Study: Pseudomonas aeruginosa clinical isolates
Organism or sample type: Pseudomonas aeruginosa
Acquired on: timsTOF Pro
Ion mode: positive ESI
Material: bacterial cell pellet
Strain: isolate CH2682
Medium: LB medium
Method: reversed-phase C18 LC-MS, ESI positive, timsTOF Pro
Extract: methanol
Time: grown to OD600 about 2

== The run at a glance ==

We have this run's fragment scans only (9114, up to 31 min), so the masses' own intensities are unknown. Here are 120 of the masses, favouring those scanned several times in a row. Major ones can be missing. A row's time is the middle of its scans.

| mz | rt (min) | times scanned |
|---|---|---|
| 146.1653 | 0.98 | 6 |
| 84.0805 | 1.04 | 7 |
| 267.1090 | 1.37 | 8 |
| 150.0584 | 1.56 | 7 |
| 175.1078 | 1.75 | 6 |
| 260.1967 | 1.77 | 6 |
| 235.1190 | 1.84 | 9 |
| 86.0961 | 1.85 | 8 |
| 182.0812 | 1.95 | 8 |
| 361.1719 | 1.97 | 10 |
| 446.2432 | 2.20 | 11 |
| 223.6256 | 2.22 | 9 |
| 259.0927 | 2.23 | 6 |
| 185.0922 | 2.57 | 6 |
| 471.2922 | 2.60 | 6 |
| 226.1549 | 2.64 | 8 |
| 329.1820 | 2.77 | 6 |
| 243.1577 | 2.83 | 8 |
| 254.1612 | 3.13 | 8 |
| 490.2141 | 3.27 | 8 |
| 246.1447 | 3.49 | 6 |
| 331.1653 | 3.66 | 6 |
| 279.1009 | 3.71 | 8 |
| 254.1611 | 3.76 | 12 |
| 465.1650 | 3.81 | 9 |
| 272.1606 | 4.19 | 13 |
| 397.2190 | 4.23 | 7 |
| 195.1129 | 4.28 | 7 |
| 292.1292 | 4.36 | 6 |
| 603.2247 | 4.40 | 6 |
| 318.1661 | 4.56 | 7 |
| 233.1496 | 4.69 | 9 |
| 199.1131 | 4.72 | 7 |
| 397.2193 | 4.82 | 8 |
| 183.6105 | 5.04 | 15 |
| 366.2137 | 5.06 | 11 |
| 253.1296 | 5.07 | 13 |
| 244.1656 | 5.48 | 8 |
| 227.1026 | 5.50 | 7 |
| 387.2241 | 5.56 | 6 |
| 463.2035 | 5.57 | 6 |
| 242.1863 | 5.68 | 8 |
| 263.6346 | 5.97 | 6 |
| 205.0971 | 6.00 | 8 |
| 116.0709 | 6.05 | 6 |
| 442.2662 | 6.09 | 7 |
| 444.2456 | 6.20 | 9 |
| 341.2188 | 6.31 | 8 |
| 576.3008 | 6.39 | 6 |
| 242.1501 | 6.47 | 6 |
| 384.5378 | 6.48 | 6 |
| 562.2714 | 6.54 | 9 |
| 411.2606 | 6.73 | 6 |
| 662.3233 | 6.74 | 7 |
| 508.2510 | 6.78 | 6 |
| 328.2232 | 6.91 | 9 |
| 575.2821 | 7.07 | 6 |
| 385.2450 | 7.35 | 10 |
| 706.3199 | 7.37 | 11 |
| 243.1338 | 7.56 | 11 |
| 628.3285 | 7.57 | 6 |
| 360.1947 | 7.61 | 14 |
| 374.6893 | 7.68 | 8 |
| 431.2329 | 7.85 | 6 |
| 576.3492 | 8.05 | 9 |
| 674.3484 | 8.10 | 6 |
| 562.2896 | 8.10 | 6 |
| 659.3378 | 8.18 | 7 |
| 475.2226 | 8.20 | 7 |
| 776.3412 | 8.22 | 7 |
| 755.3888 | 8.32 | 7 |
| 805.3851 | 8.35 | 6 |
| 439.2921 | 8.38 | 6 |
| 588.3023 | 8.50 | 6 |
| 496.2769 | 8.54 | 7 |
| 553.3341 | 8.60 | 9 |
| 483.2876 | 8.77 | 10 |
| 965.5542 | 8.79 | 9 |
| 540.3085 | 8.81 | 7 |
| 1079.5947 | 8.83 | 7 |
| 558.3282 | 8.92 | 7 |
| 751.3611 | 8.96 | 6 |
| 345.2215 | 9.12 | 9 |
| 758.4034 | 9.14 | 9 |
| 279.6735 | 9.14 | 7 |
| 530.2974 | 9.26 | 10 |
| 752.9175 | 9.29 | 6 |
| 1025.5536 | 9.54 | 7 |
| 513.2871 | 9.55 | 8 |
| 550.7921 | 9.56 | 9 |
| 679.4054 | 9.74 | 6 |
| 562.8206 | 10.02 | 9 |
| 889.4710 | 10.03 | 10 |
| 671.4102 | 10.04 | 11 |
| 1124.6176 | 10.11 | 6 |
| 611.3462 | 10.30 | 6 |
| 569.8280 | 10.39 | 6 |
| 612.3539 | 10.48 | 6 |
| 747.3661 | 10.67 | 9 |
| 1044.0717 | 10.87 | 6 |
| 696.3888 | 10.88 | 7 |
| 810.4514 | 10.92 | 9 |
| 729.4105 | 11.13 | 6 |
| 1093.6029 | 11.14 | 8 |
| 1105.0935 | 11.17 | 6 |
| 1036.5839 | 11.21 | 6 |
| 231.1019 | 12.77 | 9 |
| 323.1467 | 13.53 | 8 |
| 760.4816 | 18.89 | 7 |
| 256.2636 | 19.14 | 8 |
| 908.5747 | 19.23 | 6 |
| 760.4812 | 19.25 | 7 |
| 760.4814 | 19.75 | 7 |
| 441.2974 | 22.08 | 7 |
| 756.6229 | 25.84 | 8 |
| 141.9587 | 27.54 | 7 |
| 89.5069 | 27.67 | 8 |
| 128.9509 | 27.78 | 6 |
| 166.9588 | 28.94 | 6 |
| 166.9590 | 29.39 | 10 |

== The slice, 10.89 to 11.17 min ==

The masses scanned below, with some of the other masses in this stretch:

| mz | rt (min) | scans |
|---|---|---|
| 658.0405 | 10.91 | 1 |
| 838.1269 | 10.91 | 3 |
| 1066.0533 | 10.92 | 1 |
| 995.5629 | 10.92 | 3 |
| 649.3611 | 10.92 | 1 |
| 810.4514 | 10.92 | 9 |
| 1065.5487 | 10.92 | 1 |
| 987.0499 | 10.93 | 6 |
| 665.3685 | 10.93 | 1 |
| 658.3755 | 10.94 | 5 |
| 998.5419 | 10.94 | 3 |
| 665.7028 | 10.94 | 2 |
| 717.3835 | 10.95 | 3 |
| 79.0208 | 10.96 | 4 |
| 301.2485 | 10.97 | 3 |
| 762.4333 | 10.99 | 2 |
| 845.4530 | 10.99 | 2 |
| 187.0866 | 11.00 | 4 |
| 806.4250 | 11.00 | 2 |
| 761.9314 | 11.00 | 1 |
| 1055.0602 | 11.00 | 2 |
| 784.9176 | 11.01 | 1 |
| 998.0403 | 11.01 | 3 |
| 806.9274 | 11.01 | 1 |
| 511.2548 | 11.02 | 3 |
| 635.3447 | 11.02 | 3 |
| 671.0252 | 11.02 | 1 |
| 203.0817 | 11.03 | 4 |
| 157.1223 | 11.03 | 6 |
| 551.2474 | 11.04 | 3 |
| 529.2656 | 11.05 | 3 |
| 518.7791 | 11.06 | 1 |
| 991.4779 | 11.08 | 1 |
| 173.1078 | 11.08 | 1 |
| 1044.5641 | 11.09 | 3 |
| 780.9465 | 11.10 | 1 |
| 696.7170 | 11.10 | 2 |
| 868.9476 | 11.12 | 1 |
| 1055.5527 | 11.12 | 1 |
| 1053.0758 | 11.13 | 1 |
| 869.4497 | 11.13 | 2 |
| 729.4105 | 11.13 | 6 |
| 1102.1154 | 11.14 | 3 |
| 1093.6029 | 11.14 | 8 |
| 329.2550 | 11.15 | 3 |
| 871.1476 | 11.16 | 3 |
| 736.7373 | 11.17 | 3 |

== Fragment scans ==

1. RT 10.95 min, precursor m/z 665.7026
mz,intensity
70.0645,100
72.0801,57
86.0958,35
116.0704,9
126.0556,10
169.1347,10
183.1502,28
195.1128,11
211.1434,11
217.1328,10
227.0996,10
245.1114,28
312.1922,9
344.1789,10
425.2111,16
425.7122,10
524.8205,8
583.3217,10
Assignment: Fragments with one fitting formula: 126.0556 C6H8NO2+, 116.0704 C5H10NO2+. Formula: undetermined. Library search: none.

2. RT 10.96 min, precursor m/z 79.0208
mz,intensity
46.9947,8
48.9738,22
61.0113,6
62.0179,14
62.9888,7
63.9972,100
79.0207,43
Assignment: [M+H]+ of C2H6OS, probably Dimethyl sulfoxide, C[S+](C)[O-].
Peak formulas, by exact mass: 79.0207 C2H7OS+ (precursor); 61.0113 C2H5S+ (H2O lost); 48.9738 HOS+ (C2H6 lost); 46.9947 CH3S+ (CH4O lost)
Chance of each structure for C2H6OS [M+H]+: Dimethyl sulfoxide, C[S+](C)[O-]: 78%; other: 22%

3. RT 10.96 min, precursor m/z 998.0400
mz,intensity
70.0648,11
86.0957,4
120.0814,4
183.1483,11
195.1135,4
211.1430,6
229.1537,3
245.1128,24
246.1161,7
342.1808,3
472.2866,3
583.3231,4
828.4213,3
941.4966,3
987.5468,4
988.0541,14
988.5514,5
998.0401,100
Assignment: Fragments with one fitting formula: 120.0814 C8H10N+, 70.0648 C4H8N+. Formula: undetermined. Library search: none.

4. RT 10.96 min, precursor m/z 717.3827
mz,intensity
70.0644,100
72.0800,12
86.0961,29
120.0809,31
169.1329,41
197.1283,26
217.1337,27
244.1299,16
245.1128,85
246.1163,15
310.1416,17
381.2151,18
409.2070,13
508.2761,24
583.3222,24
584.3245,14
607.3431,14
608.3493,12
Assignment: Fragments with one fitting formula: 120.0809 C8H10N+, 86.0961 C5H12N+. Formula: undetermined. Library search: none.

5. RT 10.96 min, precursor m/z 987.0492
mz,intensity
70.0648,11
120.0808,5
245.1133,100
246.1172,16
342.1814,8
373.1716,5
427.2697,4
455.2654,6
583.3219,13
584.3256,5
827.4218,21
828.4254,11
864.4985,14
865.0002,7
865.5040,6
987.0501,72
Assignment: Fragments with one fitting formula: 120.0808 C8H10N+, 70.0648 C4H8N+. Formula: undetermined. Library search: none.

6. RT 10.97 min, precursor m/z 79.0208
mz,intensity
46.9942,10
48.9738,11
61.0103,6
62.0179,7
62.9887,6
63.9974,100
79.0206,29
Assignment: [M+H]+ of C2H6OS, probably Dimethyl sulfoxide, C[S+](C)[O-].
Peak formulas, by exact mass: 79.0206 C2H7OS+ (precursor); 61.0103 C2H5S+ (H2O lost); 48.9738 HOS+ (C2H6 lost); 46.9942 CH3S+ (CH4O lost)
Chance of each structure for C2H6OS [M+H]+: Dimethyl sulfoxide, C[S+](C)[O-]: 78%; other: 22%

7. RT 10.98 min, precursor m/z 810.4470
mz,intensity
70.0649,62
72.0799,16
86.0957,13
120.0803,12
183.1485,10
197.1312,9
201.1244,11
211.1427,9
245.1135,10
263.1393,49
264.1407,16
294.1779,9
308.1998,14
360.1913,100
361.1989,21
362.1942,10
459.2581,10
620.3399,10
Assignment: Fragments with one fitting formula: 120.0803 C8H10N+, 70.0649 C4H8N+. Formula: undetermined. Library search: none.

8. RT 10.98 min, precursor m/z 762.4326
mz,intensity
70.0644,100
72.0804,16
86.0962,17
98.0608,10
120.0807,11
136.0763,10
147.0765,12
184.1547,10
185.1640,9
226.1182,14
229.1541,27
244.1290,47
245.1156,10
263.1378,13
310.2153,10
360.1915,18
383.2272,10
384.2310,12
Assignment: Ion formula probably C44H56N7O5+.
Peak formulas, by exact mass: 383.2272 C16H29N7O4+•; 360.1915 C19H26N3O4+; 263.1378 C12H17N5O2+•; 245.1156 C11H13N6O+; 244.1290 C10H18N3O4+; 229.1541 C11H21N2O3+; 226.1182 C10H16N3O3+; 147.0765 C5H11N2O3+; 136.0763 C8H10NO+; 120.0807 C8H10N+; 98.0608 C5H8NO+; 86.0962 C5H12N+; 72.0804 C4H10N+; 70.0644 C4H8N+

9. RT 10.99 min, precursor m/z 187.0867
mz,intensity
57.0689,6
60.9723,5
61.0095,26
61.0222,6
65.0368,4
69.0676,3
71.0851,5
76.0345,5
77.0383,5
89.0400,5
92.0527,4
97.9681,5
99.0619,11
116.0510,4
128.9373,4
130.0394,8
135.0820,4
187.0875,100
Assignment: Ion formula probably C11H11N2O+.

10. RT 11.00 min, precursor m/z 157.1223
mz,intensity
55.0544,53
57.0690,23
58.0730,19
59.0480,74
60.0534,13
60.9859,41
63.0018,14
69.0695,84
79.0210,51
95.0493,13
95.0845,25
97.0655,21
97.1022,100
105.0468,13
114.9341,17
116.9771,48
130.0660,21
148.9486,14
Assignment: The ion is C9H17O2+. Another ion of the same compound would help confirm this.

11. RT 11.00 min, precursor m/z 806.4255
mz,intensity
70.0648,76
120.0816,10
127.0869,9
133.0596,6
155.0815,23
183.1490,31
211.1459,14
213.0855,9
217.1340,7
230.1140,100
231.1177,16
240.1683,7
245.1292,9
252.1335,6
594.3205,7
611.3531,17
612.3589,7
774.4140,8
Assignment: Ion formula probably C45H56N7O7+. This scan alone may not settle the call.
Peak formulas, by exact mass: 245.1292 C14H17N2O2+; 230.1140 C9H16N3O4+; 217.1340 C13H17N2O+; 183.1490 C10H19N2O+; 155.0815 C7H11N2O2+; 127.0869 C6H11N2O+; 120.0816 C8H10N+; 70.0648 C4H8N+

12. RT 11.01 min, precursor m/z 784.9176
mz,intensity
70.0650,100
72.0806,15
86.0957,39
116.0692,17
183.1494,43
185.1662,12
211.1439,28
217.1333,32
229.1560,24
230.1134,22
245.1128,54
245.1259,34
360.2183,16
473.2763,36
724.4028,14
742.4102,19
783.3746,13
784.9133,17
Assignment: Fragments with one fitting formula: 72.0806 C4H10N+, 70.0650 C4H8N+. Formula: undetermined. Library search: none.

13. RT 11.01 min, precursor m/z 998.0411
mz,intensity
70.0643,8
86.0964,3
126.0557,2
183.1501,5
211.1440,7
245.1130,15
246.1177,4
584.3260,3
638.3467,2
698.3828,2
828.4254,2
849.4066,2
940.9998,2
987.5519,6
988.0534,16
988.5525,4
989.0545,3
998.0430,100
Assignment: Fragments with one fitting formula: 126.0557 C6H8NO2+, 86.0964 C5H12N+. Formula: undetermined. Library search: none.

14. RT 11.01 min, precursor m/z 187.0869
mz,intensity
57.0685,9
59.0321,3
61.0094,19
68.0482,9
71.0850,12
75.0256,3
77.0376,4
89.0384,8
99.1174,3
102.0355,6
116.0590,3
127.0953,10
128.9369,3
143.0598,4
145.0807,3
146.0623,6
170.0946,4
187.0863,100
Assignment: Ion formula probably C11H11N2O+. This scan alone may not settle the call.

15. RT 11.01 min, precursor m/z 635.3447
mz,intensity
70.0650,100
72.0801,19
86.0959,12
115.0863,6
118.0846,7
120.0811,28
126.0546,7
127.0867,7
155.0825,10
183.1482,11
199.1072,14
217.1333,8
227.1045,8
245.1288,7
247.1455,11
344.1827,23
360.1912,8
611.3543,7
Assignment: Fragments with one fitting formula: 127.0867 C6H11N2O+, 120.0811 C8H10N+, 115.0863 C5H11N2O+, 86.0959 C5H12N+, 70.0650 C4H8N+. Formula: undetermined. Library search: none.

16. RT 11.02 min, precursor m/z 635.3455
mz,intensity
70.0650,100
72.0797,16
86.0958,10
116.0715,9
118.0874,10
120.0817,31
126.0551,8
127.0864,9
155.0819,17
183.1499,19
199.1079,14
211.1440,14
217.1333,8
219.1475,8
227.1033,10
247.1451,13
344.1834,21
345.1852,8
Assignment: Fragments with one fitting formula: 155.0819 C7H11N2O2+, 127.0864 C6H11N2O+, 126.0551 C6H8NO2+, 70.0650 C4H8N+. Formula: undetermined. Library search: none.

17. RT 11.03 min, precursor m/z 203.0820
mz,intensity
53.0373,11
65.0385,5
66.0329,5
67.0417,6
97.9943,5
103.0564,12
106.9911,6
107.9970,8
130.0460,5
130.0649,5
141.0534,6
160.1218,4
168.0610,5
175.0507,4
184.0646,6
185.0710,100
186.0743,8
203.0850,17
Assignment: [M+H]+ of C11H10N2O2, probably Vasicinone, O=c1c2ccccc2nc2n1CCC2O. This scan alone may not settle the call.
Peak formulas, by exact mass: 185.0710 C11H9N2O+ (H2O lost); 175.0507 C9H7N2O2+ (C2H4 lost); 130.0649 C9H8N+ (C2H3NO2 lost); 66.0329 C4H4N+; 65.0385 C5H5+
Chance of each structure for C11H10N2O2 [M+H]+: Vasicinone, O=c1c2ccccc2nc2n1CCC2O: 83%; other: 17%

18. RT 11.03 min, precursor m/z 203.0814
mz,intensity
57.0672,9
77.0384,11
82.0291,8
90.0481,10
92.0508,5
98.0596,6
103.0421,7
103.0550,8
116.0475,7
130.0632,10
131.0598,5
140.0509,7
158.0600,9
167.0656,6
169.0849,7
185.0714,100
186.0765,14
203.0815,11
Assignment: Tentatively Vasicinone, O=c1c2ccccc2nc2n1CCC2O (C11H10N2O2, [M+H]+). Likely class: Diazanaphthalenes.
Peak formulas, by exact mass: 203.0815 C11H11N2O2+ (precursor); 185.0714 C11H9N2O+ (H2O lost); 158.0600 C10H8NO+ (CH3NO lost); 131.0598 C8H7N2+ (C3H4O2 lost); 103.0550 C8H7+; 98.0596 C5H8NO+; 82.0291 C4H4NO+; 77.0384 C6H5+
Chance of each structure for C11H10N2O2 [M+H]+: Vasicinone, O=c1c2ccccc2nc2n1CCC2O: 63%; other: 37%

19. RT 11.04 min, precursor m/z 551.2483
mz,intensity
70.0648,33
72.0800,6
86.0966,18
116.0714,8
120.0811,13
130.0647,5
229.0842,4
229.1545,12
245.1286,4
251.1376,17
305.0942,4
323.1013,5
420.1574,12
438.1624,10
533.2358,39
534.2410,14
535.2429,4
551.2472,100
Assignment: Fragments with one fitting formula: 130.0647 C9H8N+, 120.0811 C8H10N+, 86.0966 C5H12N+, 70.0648 C4H8N+. Formula candidates: C27H36N4NaO7+ 0.11. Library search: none.

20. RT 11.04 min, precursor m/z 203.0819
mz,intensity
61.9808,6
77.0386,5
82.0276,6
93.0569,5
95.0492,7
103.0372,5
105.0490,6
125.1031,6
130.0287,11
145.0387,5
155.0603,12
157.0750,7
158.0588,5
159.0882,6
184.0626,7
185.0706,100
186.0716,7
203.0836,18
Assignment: Tentatively Vasicinone, O=c1c2ccccc2nc2n1CCC2O (C11H10N2O2, [M+H]+).
Peak formulas, by exact mass: 203.0836 C11H11N2O2+ (precursor); 185.0706 C11H9N2O+ (H2O lost); 155.0603 C10H7N2+ (CH4O2 lost); 95.0492 C6H7O+; 77.0386 C6H5+
Chance of each structure for C11H10N2O2 [M+H]+: Vasicinone, O=c1c2ccccc2nc2n1CCC2O: 63%; other: 37%

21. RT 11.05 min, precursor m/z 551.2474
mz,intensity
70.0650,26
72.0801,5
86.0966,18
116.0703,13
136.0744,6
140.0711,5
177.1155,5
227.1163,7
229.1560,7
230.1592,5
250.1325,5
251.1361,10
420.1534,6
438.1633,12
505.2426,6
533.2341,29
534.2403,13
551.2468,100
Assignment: Losses from the precursor: CH2O2 to 505.2426. Fragments with one fitting formula: 140.0711 C7H10NO2+, 116.0703 C5H10NO2+, 86.0966 C5H12N+, 70.0650 C4H8N+. Formula: undetermined. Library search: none.

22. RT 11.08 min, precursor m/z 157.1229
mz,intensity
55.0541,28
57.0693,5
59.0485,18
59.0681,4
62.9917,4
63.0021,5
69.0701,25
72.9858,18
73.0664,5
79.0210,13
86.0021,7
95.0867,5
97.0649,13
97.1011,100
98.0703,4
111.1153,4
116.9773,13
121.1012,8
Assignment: Likely formula C9H16O2 ([M+H]+, ion C9H17O2+). Likely class: Lactones.
Peak formulas, by exact mass: 121.1012 C9H13+ (2 H2O lost); 97.1011 C7H13+ (C2H4O2 lost); 97.0649 C6H9O+ (C3H8O lost); 69.0701 C5H9+ (C4H8O2 lost); 59.0485 C3H7O+ (C6H10O lost); 57.0693 C4H9+; 55.0541 C4H7+

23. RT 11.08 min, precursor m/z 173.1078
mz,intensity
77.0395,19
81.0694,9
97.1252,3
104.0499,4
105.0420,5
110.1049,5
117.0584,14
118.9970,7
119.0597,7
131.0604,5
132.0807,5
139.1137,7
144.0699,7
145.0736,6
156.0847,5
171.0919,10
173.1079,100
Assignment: The ion is C11H13N2+. This scan alone may not settle the call.
Peak formulas, by exact mass: 173.1079 C11H13N2+ (precursor); 132.0807 C9H10N+ (C2H3N lost); 131.0604 C8H7N2+ (C3H6 lost); 119.0597 C7H7N2+ (C4H6 lost); 117.0584 C8H7N+•; 104.0499 C7H6N+ (C4H7N lost); 81.0694 C6H9+ (C5H4N2 lost); 77.0395 C6H5+ (C5H8N2 lost)

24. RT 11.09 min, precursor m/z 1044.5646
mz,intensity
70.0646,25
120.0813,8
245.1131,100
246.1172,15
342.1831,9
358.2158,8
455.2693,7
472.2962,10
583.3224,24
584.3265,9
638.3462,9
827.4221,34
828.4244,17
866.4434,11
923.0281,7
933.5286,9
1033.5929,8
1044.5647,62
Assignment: Fragments with one fitting formula: 120.0813 C8H10N+, 70.0646 C4H8N+. Formula: undetermined. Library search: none.

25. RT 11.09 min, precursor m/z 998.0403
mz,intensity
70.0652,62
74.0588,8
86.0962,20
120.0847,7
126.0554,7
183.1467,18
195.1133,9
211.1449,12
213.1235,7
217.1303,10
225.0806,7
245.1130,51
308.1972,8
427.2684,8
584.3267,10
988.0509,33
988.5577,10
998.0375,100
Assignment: Fragments with one fitting formula: 126.0554 C6H8NO2+, 86.0962 C5H12N+, 70.0652 C4H8N+. Formula: undetermined. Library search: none.

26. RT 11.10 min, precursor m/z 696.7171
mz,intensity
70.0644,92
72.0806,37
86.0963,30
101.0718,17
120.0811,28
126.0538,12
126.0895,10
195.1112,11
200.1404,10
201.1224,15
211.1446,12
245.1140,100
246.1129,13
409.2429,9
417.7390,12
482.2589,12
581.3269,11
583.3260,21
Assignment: Fragments with one fitting formula: 120.0811 C8H10N+, 86.0963 C5H12N+, 72.0806 C4H10N+. Formula: undetermined. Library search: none.

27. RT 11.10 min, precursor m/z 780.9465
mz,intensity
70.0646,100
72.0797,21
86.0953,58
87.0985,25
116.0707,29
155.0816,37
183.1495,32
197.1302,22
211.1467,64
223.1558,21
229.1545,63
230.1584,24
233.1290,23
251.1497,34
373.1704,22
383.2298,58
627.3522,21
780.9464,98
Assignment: Fragments with one fitting formula: 155.0816 C7H11N2O2+, 116.0707 C5H10NO2+, 70.0646 C4H8N+. Formula: undetermined. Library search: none.

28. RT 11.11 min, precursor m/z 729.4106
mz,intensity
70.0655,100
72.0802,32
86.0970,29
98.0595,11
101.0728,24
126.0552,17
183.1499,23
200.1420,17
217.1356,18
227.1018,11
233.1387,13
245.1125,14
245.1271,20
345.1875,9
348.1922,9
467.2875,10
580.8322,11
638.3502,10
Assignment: Fragments with one fitting formula: 126.0552 C6H8NO2+, 86.0970 C5H12N+, 70.0655 C4H8N+. Formula: undetermined. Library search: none.

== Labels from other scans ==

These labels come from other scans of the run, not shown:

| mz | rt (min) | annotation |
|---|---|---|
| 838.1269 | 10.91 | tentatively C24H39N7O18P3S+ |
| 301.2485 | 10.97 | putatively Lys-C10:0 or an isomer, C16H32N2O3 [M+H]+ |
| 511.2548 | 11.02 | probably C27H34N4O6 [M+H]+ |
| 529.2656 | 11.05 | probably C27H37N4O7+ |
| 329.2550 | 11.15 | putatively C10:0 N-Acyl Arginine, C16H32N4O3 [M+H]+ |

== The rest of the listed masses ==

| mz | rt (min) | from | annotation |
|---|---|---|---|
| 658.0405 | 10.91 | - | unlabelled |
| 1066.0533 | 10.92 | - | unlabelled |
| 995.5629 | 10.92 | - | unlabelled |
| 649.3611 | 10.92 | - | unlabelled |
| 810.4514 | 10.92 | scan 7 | unlabelled |
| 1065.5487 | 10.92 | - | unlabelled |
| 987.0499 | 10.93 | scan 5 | unlabelled |
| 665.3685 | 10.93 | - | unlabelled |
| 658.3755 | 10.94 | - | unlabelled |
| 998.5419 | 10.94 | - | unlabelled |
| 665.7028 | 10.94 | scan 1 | unlabelled |
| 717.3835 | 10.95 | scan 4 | unlabelled |
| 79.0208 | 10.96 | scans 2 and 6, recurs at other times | likely Dimethyl sulfoxide, C2H6OS [M+H]+, usually a lab contaminant (perhaps background, or a peak's tail) |
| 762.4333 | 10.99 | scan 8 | tentatively C44H56N7O5+ |
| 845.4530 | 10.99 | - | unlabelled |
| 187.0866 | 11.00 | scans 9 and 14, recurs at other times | tentatively C11H11N2O+ (perhaps background, or a peak's tail) |
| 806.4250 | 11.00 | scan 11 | tentatively C45H56N7O7+ |
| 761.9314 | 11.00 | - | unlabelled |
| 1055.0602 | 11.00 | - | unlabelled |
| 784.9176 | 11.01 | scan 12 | unlabelled |
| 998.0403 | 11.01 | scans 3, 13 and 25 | unlabelled |
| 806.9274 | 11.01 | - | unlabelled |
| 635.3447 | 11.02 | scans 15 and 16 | unlabelled |
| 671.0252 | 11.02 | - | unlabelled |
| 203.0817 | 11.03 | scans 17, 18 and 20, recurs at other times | likely Vasicinone, C11H10N2O2 [M+H]+ (perhaps background, or a peak's tail) |
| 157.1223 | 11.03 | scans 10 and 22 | probably C9H16O2 [M+H]+ |
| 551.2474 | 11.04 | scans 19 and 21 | unlabelled |
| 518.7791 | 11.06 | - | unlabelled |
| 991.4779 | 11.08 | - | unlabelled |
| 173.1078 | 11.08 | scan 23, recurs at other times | probably C11H13N2+ (perhaps background, or a peak's tail) |
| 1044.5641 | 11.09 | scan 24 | unlabelled |
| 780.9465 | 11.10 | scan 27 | unlabelled |
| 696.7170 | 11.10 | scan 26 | unlabelled |
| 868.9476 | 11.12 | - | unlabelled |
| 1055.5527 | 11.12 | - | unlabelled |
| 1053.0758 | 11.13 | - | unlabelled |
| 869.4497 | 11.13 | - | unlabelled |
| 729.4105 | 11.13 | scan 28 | unlabelled |
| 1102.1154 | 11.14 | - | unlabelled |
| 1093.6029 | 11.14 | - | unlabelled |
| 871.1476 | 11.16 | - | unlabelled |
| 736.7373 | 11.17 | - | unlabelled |